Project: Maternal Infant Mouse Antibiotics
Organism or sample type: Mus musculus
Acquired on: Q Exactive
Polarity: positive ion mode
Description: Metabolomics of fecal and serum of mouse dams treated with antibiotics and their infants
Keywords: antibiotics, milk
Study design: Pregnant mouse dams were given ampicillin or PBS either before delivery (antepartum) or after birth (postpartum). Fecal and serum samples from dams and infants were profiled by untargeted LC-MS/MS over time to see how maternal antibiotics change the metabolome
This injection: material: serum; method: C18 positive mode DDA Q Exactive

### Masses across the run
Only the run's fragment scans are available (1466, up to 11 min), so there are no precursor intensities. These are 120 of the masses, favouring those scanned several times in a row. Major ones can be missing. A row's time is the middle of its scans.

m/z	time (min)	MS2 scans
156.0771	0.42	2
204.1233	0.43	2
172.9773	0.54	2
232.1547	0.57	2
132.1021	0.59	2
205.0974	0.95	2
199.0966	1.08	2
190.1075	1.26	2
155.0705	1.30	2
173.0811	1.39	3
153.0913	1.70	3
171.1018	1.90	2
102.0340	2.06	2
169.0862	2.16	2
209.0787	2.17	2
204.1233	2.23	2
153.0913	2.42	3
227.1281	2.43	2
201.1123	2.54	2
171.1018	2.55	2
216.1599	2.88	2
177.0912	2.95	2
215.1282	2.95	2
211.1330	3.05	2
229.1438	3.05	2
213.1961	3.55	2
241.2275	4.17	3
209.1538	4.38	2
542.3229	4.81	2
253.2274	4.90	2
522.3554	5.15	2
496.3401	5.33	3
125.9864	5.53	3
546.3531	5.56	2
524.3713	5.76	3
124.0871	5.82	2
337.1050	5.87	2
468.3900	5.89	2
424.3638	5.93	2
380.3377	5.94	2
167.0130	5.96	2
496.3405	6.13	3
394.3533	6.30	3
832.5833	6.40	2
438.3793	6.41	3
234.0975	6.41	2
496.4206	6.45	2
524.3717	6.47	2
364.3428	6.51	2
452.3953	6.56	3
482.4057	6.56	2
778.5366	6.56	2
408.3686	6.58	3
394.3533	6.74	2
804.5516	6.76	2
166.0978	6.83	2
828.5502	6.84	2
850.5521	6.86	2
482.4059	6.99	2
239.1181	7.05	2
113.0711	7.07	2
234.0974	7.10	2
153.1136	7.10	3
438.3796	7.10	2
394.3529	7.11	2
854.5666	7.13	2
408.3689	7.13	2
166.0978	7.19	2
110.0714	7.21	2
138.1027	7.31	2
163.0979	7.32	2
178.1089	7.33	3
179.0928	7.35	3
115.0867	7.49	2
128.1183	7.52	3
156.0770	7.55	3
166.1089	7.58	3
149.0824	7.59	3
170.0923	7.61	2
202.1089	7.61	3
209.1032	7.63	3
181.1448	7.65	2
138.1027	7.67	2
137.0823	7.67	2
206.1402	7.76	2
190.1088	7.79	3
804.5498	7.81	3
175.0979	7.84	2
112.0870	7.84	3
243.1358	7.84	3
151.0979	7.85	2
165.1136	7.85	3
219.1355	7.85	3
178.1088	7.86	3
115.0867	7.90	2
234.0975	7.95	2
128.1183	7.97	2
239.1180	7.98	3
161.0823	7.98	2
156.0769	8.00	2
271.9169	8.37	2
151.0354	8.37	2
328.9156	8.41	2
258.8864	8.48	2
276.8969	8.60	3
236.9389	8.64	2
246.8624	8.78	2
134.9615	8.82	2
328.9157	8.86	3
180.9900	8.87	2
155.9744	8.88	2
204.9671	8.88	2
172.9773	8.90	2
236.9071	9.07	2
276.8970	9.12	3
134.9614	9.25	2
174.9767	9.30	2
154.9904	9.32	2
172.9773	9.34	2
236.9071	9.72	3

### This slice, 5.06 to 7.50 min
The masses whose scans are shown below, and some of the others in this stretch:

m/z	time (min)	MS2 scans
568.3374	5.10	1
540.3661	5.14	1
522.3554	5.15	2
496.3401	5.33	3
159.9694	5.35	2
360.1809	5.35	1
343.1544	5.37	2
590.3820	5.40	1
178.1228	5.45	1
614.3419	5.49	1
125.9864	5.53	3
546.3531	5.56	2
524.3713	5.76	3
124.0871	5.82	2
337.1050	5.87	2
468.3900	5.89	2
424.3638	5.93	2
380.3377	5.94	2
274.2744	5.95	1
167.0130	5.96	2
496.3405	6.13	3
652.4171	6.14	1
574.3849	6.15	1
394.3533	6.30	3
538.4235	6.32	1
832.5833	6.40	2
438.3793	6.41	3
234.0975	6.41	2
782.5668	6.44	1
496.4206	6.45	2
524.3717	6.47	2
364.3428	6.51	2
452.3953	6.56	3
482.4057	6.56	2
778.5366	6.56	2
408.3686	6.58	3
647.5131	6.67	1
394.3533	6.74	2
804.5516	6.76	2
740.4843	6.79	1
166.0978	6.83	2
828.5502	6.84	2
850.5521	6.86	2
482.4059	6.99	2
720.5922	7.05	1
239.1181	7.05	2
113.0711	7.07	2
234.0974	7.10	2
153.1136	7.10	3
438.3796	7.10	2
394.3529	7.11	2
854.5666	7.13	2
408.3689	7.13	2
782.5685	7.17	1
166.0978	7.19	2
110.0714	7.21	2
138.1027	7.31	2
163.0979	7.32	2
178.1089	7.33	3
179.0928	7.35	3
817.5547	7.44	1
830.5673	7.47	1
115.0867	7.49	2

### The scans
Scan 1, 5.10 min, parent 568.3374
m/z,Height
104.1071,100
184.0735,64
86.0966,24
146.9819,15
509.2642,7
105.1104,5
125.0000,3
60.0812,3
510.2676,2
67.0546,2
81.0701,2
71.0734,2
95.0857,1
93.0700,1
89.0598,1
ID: A weak lead: LPC 20:3, C28H52NO7P, [M+Na]+. This ion alone may not settle the call. Confidence 0.62.
Annotated peaks: 86.0966 C5H12N+ | 104.1071 C5H14NO+ | 146.9819 C2H5NaO4P+ | 509.2642 C25H43NaO7P+ loss of C3H9N

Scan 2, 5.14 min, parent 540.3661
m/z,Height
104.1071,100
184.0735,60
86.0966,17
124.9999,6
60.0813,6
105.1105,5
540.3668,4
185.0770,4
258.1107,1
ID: C26H55NO8P+; most likely C26H54NO8P as [M+H]+. No structure assigned. Confidence 0.94.
Annotated peaks: 60.0813 C3H10N+ | 86.0966 C5H12N+ | 104.1071 C5H14NO+ | 124.9999 C2H6O4P+ | 184.0735 C5H15NO4P+ | 540.3668 precursor

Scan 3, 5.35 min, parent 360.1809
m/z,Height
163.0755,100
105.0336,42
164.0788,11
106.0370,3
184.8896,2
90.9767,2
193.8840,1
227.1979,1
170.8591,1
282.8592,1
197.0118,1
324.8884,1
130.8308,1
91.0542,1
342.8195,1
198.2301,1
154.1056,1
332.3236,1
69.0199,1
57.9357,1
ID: Likely Di(propylene glycol) dibenzoate, CC(COCC(C)OC(=O)c1ccccc1)OC(=O)c1ccccc1 or a close isomer (C20H22O5, [M+NH4]+). Confidence 0.77. Class: Benzene and substituted derivatives. This scan alone may not settle the call.
Annotated peaks: 105.0336 C7H5O+ | 163.0755 C10H11O2+
Possible structures for C20H22O5 [M+NH4]+ (probability): 0.46 Di(propylene glycol) dibenzoate, CC(COCC(C)OC(=O)c1ccccc1)OC(=O)c1ccccc1 | 0.15 2-(2-benzoyloxypropoxy)propyl benzoate, CC(COC(=O)c1ccccc1)OCC(C)OC(=O)c1ccccc1 | 0.06 2-(1-benzoyloxypropan-2-yloxy)propyl benzoate, CC(COC(=O)c1ccccc1)OC(C)COC(=O)c1ccccc1 | 0.05 3-(3-benzoyloxypropoxy)propyl benzoate, O=C(OCCCOCCCOC(=O)c1ccccc1)c1ccccc1 | 0.03 2-phenyl-5-[(2-phenyl-1,3-dioxan-5-yl)oxy]-1,3-dioxane, c1ccc(C2OCC(OC3COC(c4ccccc4)OC3)CO2)cc1 | 0.25 other

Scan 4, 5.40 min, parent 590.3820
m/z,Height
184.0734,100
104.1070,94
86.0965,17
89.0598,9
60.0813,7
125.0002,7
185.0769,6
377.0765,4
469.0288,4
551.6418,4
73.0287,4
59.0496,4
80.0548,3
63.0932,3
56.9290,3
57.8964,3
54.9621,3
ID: C30H57NO8P+; most likely C30H56NO8P as [M+H]+. No structure assigned. Confidence 0.95.
Annotated peaks: 60.0813 C3H10N+ | 86.0965 C5H12N+ | 104.1070 C5H14NO+ | 125.0002 C2H6O4P+ | 184.0734 C5H15NO4P+
Possible structures for C30H56NO8P [M+H]+ (probability): 0.14 CCCCCc1oc(CCCCCCCCCCC(=O)OCC(O)COP(=O)([O-])OCC[N+](C)(C)C)c(C)c1C (in silico) | 0.06 CCCCCc1oc(CCCCCCCCCCC(=O)OC(CO)COP(=O)([O-])OCC[N+](C)(C)C)c(C)c1C (in silico) | 0.80 other

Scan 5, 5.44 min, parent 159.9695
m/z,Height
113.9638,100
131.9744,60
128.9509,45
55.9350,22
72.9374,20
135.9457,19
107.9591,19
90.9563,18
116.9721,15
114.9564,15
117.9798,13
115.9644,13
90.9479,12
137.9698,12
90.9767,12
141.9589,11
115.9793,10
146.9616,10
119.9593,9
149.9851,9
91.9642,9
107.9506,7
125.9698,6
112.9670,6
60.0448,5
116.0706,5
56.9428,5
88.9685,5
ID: Reads as inorganic or metal-containing ion. Confidence 0.80.

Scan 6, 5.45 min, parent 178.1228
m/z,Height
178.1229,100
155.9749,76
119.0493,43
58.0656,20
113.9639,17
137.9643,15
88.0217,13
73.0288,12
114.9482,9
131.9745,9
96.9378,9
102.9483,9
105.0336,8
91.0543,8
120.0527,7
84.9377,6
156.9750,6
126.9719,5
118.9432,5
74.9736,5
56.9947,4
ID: The ion is C11H16NO+.

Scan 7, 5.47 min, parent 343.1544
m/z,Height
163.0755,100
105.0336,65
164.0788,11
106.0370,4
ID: Tentatively Di(propylene glycol) dibenzoate, CC(COCC(C)OC(=O)c1ccccc1)OC(=O)c1ccccc1 (C20H22O5, [M+H]+). Confidence 0.61. Class: Benzene and substituted derivatives.
Annotated peaks: 105.0336 C7H5O+ | 163.0755 C10H11O2+
Possible structures for C20H22O5 [M+H]+ (probability): 0.61 Di(propylene glycol) dibenzoate, CC(COCC(C)OC(=O)c1ccccc1)OC(=O)c1ccccc1 | 0.11 2-(2-benzoyloxypropoxy)propyl benzoate, CC(COC(=O)c1ccccc1)OCC(C)OC(=O)c1ccccc1 | 0.10 3-(3-benzoyloxypropoxy)propyl benzoate, O=C(OCCCOCCCOC(=O)c1ccccc1)c1ccccc1 | 0.09 2-(1-benzoyloxypropan-2-yloxy)propyl benzoate, CC(COC(=O)c1ccccc1)OC(C)COC(=O)c1ccccc1 | 0.09 other

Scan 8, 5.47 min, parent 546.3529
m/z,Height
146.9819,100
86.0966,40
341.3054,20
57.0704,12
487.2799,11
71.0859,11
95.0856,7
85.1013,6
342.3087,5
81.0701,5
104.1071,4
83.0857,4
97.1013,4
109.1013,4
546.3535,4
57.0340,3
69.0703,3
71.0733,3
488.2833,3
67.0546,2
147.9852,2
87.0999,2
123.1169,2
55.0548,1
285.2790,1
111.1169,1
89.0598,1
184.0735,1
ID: C26H54NNaO7P+; most likely C26H54NO7P as [M+Na]+. No structure assigned. Confidence 1.00.
Annotated peaks: 57.0704 C4H9+ | 71.0859 C5H11+ | 81.0701 C6H9+ | 85.1013 C6H13+ | 86.0966 C5H12N+ | 95.0856 C7H11+ | 104.1071 C5H14NO+ | 146.9819 C2H5NaO4P+ | 341.3054 C21H41O3+ | 487.2799 C23H45NaO7P+ loss of C3H9N | 546.3535 precursor

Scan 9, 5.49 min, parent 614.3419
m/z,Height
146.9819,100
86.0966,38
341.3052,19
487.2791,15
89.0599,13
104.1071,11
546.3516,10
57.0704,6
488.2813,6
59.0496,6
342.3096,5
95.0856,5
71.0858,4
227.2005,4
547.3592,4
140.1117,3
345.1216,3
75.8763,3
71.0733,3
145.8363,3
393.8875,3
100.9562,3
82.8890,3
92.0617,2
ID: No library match. No confident formula. Low-mass fragments fit 104.1071 C5H14NO+, 89.0599 C4H9O2+, 86.0966 C5H12N+, 59.0496 C3H7O+, 57.0704 C4H9+. Possible markers: 86.0966 (leucine or isoleucine immonium).

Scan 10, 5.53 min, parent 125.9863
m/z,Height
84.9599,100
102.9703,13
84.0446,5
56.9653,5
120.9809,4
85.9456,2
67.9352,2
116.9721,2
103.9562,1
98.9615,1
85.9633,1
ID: Likely calcium adduct ion: CaC3H4NO2+. Confidence 0.65.

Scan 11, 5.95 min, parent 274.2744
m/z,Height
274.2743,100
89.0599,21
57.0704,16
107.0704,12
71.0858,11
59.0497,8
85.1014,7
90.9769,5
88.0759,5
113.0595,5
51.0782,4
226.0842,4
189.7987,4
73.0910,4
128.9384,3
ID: The ion is C16H36NO2+. Confidence 1.00.
Annotated peaks: 57.0704 C4H9+ | 59.0497 C3H7O+ | 71.0858 C5H11+ | 85.1014 C6H13+ | 88.0759 C4H10NO+ | 274.2743 precursor

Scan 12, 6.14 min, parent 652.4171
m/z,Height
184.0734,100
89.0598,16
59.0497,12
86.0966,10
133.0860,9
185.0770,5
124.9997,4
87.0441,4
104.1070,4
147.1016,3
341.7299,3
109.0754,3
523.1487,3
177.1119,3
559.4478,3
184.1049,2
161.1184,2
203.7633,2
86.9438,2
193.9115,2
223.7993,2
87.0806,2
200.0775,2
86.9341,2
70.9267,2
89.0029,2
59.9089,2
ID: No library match. No confident formula. Low-mass fragments fit 133.0860 C6H13O3+, 89.0598 C4H9O2+, 86.0966 C5H12N+, 59.0497 C3H7O+. Possible markers: 89.0598 (polyethylene glycol unit).

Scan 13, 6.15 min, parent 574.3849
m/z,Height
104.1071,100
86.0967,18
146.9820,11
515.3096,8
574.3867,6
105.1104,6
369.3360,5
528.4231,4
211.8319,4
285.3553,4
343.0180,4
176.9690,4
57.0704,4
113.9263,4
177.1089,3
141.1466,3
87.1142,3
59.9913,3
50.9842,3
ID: C28H58NNaO7P+; most likely C28H58NO7P as [M+Na]+. No structure assigned. Confidence 0.96.
Annotated peaks: 86.0967 C5H12N+ | 104.1071 C5H14NO+ | 146.9820 C2H5NaO4P+ | 369.3360 C23H45O3+ | 574.3867 precursor

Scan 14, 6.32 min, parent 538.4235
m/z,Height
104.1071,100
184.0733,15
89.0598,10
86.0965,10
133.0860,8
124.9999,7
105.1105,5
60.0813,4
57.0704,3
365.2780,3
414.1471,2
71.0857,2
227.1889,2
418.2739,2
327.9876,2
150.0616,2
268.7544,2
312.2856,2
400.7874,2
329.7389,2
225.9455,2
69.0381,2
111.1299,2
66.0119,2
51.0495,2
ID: The ion is C28H61NO6P+. Confidence 1.00.
Annotated peaks: 60.0813 C3H10N+ | 86.0965 C5H12N+ | 104.1071 C5H14NO+ | 124.9999 C2H6O4P+ | 184.0733 C5H15NO4P+

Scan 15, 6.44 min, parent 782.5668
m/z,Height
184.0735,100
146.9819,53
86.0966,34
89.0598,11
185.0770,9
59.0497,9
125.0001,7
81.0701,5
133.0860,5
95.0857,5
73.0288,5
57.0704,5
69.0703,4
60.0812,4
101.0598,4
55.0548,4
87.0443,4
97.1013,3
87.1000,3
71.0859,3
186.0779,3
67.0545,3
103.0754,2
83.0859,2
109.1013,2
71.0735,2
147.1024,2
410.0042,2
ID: The ion is C42H82NNaO8P+. Confidence 0.95.
Annotated peaks: 57.0704 C4H9+ | 59.0497 C3H7O+ | 60.0812 C3H10N+ | 69.0703 C5H9+ | 73.0288 C3H5O2+ | 81.0701 C6H9+ | 86.0966 C5H12N+ | 95.0857 C7H11+ | 146.9819 C2H5NaO4P+

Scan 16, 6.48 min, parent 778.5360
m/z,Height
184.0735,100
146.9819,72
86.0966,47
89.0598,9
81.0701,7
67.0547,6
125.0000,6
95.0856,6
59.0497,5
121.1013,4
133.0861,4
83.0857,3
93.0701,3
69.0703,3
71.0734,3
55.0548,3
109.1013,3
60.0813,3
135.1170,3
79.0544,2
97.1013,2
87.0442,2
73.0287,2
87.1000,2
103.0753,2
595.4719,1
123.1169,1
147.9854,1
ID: The ion is C42H78NNaO8P+. Confidence 0.97.
Annotated peaks: 59.0497 C3H7O+ | 67.0547 C5H7+ | 81.0701 C6H9+ | 86.0966 C5H12N+ | 95.0856 C7H11+ | 146.9819 C2H5NaO4P+

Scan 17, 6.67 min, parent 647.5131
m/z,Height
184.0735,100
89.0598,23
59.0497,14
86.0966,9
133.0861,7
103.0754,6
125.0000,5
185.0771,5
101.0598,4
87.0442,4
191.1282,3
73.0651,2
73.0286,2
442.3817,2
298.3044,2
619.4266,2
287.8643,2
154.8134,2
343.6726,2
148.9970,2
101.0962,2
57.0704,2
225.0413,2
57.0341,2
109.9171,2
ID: Level 3: SM 30:1;O2 | C35H71N2O6P | [M+H]+.
Annotated peaks: 59.0497 C3H7O+ | 86.0966 C5H12N+ | 87.0442 C4H7O2+ | 101.0598 C5H9O2+ | 103.0754 C5H11O2+ | 125.0000 C2H6O4P+ | 184.0735 C5H15NO4P+

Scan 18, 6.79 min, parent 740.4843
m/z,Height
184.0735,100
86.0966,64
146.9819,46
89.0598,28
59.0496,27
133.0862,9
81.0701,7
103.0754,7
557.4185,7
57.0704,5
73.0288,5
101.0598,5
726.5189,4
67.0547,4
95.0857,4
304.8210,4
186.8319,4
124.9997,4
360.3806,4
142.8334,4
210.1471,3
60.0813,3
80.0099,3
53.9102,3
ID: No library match. Ranked ion formulas (unconfirmed): C38H72NNaO9P+, score 0.12. Low-mass fragments fit 133.0862 C6H13O3+, 103.0754 C5H11O2+, 89.0598 C4H9O2+, 86.0966 C5H12N+, 81.0701 C6H9+, 73.0288 C3H5O2+, 59.0496 C3H7O+, 57.0704 C4H9+. Possible markers: 89.0598 (polyethylene glycol unit).

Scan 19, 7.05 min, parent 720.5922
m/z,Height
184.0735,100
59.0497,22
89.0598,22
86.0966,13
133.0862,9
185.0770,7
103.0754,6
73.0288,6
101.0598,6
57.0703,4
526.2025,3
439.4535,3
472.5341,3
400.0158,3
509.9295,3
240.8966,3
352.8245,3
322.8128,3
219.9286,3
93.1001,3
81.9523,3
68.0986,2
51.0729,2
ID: ether phosphatidylcholine; PC O-32:0; C40H82NO7P; [M+H]+.
Annotated peaks: 57.0703 C4H9+ | 59.0497 C3H7O+ | 73.0288 C3H5O2+ | 86.0966 C5H12N+ | 101.0598 C5H9O2+ | 103.0754 C5H11O2+ | 184.0735 C5H15NO4P+

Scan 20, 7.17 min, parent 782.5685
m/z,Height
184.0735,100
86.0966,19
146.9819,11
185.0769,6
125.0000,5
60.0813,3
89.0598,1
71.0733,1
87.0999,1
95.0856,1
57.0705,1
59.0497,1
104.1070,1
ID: The ion is C42H82NNaO8P+. Confidence 0.95. Class: Glycerophospholipids.
Annotated peaks: 86.0966 C5H12N+ | 146.9819 C2H5NaO4P+

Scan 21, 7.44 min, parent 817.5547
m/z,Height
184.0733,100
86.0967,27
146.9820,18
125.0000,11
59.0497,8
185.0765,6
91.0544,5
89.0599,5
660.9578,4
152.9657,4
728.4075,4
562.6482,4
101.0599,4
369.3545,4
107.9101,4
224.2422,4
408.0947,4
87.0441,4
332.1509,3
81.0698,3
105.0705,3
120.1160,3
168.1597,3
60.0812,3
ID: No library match. No confident formula. Low-mass fragments fit 91.0544 C7H7+, 86.0967 C5H12N+, 59.0497 C3H7O+.

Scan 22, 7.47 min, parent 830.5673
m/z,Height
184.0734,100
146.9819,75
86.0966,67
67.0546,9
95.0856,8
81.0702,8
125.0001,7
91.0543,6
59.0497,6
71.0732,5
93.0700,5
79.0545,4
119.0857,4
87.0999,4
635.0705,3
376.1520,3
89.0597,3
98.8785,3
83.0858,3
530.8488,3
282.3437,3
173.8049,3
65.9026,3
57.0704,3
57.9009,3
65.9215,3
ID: The ion is C46H82NNaO8P+. Confidence 0.92. Class: Glycerophospholipids.
Annotated peaks: 59.0497 C3H7O+ | 67.0546 C5H7+ | 79.0545 C6H7+ | 81.0702 C6H9+ | 86.0966 C5H12N+ | 91.0543 C7H7+ | 93.0700 C7H9+ | 95.0856 C7H11+ | 146.9819 C2H5NaO4P+

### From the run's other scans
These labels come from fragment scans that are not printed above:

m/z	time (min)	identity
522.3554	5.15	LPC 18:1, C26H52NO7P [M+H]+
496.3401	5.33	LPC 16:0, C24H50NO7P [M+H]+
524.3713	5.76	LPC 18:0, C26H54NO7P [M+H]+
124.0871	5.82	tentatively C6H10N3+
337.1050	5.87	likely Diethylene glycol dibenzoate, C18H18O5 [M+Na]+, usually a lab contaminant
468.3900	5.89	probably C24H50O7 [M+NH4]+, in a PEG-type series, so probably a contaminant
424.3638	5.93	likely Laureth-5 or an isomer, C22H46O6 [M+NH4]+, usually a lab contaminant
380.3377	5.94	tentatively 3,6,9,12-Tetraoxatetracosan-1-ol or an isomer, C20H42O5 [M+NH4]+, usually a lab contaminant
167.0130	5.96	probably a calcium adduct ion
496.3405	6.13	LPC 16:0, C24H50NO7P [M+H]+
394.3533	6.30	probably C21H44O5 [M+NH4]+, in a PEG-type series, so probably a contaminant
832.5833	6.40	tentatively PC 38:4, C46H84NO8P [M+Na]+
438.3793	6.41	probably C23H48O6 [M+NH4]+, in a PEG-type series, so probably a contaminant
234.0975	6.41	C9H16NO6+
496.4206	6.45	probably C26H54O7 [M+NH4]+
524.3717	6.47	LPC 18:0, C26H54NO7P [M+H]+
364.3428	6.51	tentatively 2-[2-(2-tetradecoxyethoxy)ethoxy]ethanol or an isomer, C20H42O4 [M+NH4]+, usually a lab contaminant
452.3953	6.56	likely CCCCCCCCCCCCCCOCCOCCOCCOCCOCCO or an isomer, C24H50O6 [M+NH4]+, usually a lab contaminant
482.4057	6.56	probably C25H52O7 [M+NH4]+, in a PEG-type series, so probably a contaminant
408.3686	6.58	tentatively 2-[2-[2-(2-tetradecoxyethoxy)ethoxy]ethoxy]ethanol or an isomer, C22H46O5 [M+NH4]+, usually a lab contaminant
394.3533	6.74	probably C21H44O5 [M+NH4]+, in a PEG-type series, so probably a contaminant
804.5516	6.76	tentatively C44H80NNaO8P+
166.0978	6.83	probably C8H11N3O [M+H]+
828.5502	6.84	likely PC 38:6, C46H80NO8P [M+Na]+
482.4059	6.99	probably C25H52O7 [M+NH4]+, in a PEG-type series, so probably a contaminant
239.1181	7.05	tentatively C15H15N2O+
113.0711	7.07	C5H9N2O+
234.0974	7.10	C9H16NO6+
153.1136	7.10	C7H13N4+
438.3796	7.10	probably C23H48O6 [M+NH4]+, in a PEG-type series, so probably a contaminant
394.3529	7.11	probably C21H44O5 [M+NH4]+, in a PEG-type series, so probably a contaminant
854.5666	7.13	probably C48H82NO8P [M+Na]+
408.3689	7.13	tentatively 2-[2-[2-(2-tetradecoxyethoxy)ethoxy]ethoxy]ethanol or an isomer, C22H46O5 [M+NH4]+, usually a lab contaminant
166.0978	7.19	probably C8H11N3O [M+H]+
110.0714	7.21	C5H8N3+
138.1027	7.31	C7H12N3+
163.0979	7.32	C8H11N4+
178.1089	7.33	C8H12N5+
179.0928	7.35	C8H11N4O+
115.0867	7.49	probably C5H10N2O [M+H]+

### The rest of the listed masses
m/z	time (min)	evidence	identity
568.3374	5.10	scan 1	tentatively LPC 20:3, C28H52NO7P [M+Na]+
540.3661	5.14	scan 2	probably C26H54NO8P [M+H]+
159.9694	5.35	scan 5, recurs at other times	probably an inorganic or metal-containing ion (perhaps background, or a peak's tail)
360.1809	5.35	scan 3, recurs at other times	likely Di(propylene glycol) dibenzoate or an isomer, C20H22O5 [M+NH4]+, usually a lab contaminant (perhaps background, or a peak's tail)
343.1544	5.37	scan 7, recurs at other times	tentatively Di(propylene glycol) dibenzoate, C20H22O5 [M+H]+, usually a lab contaminant (perhaps background, or a peak's tail)
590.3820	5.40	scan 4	probably C30H56NO8P [M+H]+
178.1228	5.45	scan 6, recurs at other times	probably C11H16NO+ (perhaps background, or a peak's tail)
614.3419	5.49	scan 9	not assigned
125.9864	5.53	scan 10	probably a calcium adduct ion
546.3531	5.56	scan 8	probably C26H54NO7P [M+Na]+
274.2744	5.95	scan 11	C16H36NO2+
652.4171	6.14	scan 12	not assigned
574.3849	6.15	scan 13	probably C28H58NO7P [M+Na]+
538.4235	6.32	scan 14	C28H61NO6P+
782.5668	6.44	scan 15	C42H82NNaO8P+
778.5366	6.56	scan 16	C42H78NNaO8P+
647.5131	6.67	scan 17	SM 30:1;O2, C35H71N2O6P [M+H]+
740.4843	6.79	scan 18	not assigned
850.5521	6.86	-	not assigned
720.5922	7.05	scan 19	PC O-32:0, C40H82NO7P [M+H]+
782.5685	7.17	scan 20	C42H82NNaO8P+
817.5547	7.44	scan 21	not assigned
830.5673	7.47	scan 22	C46H82NNaO8P+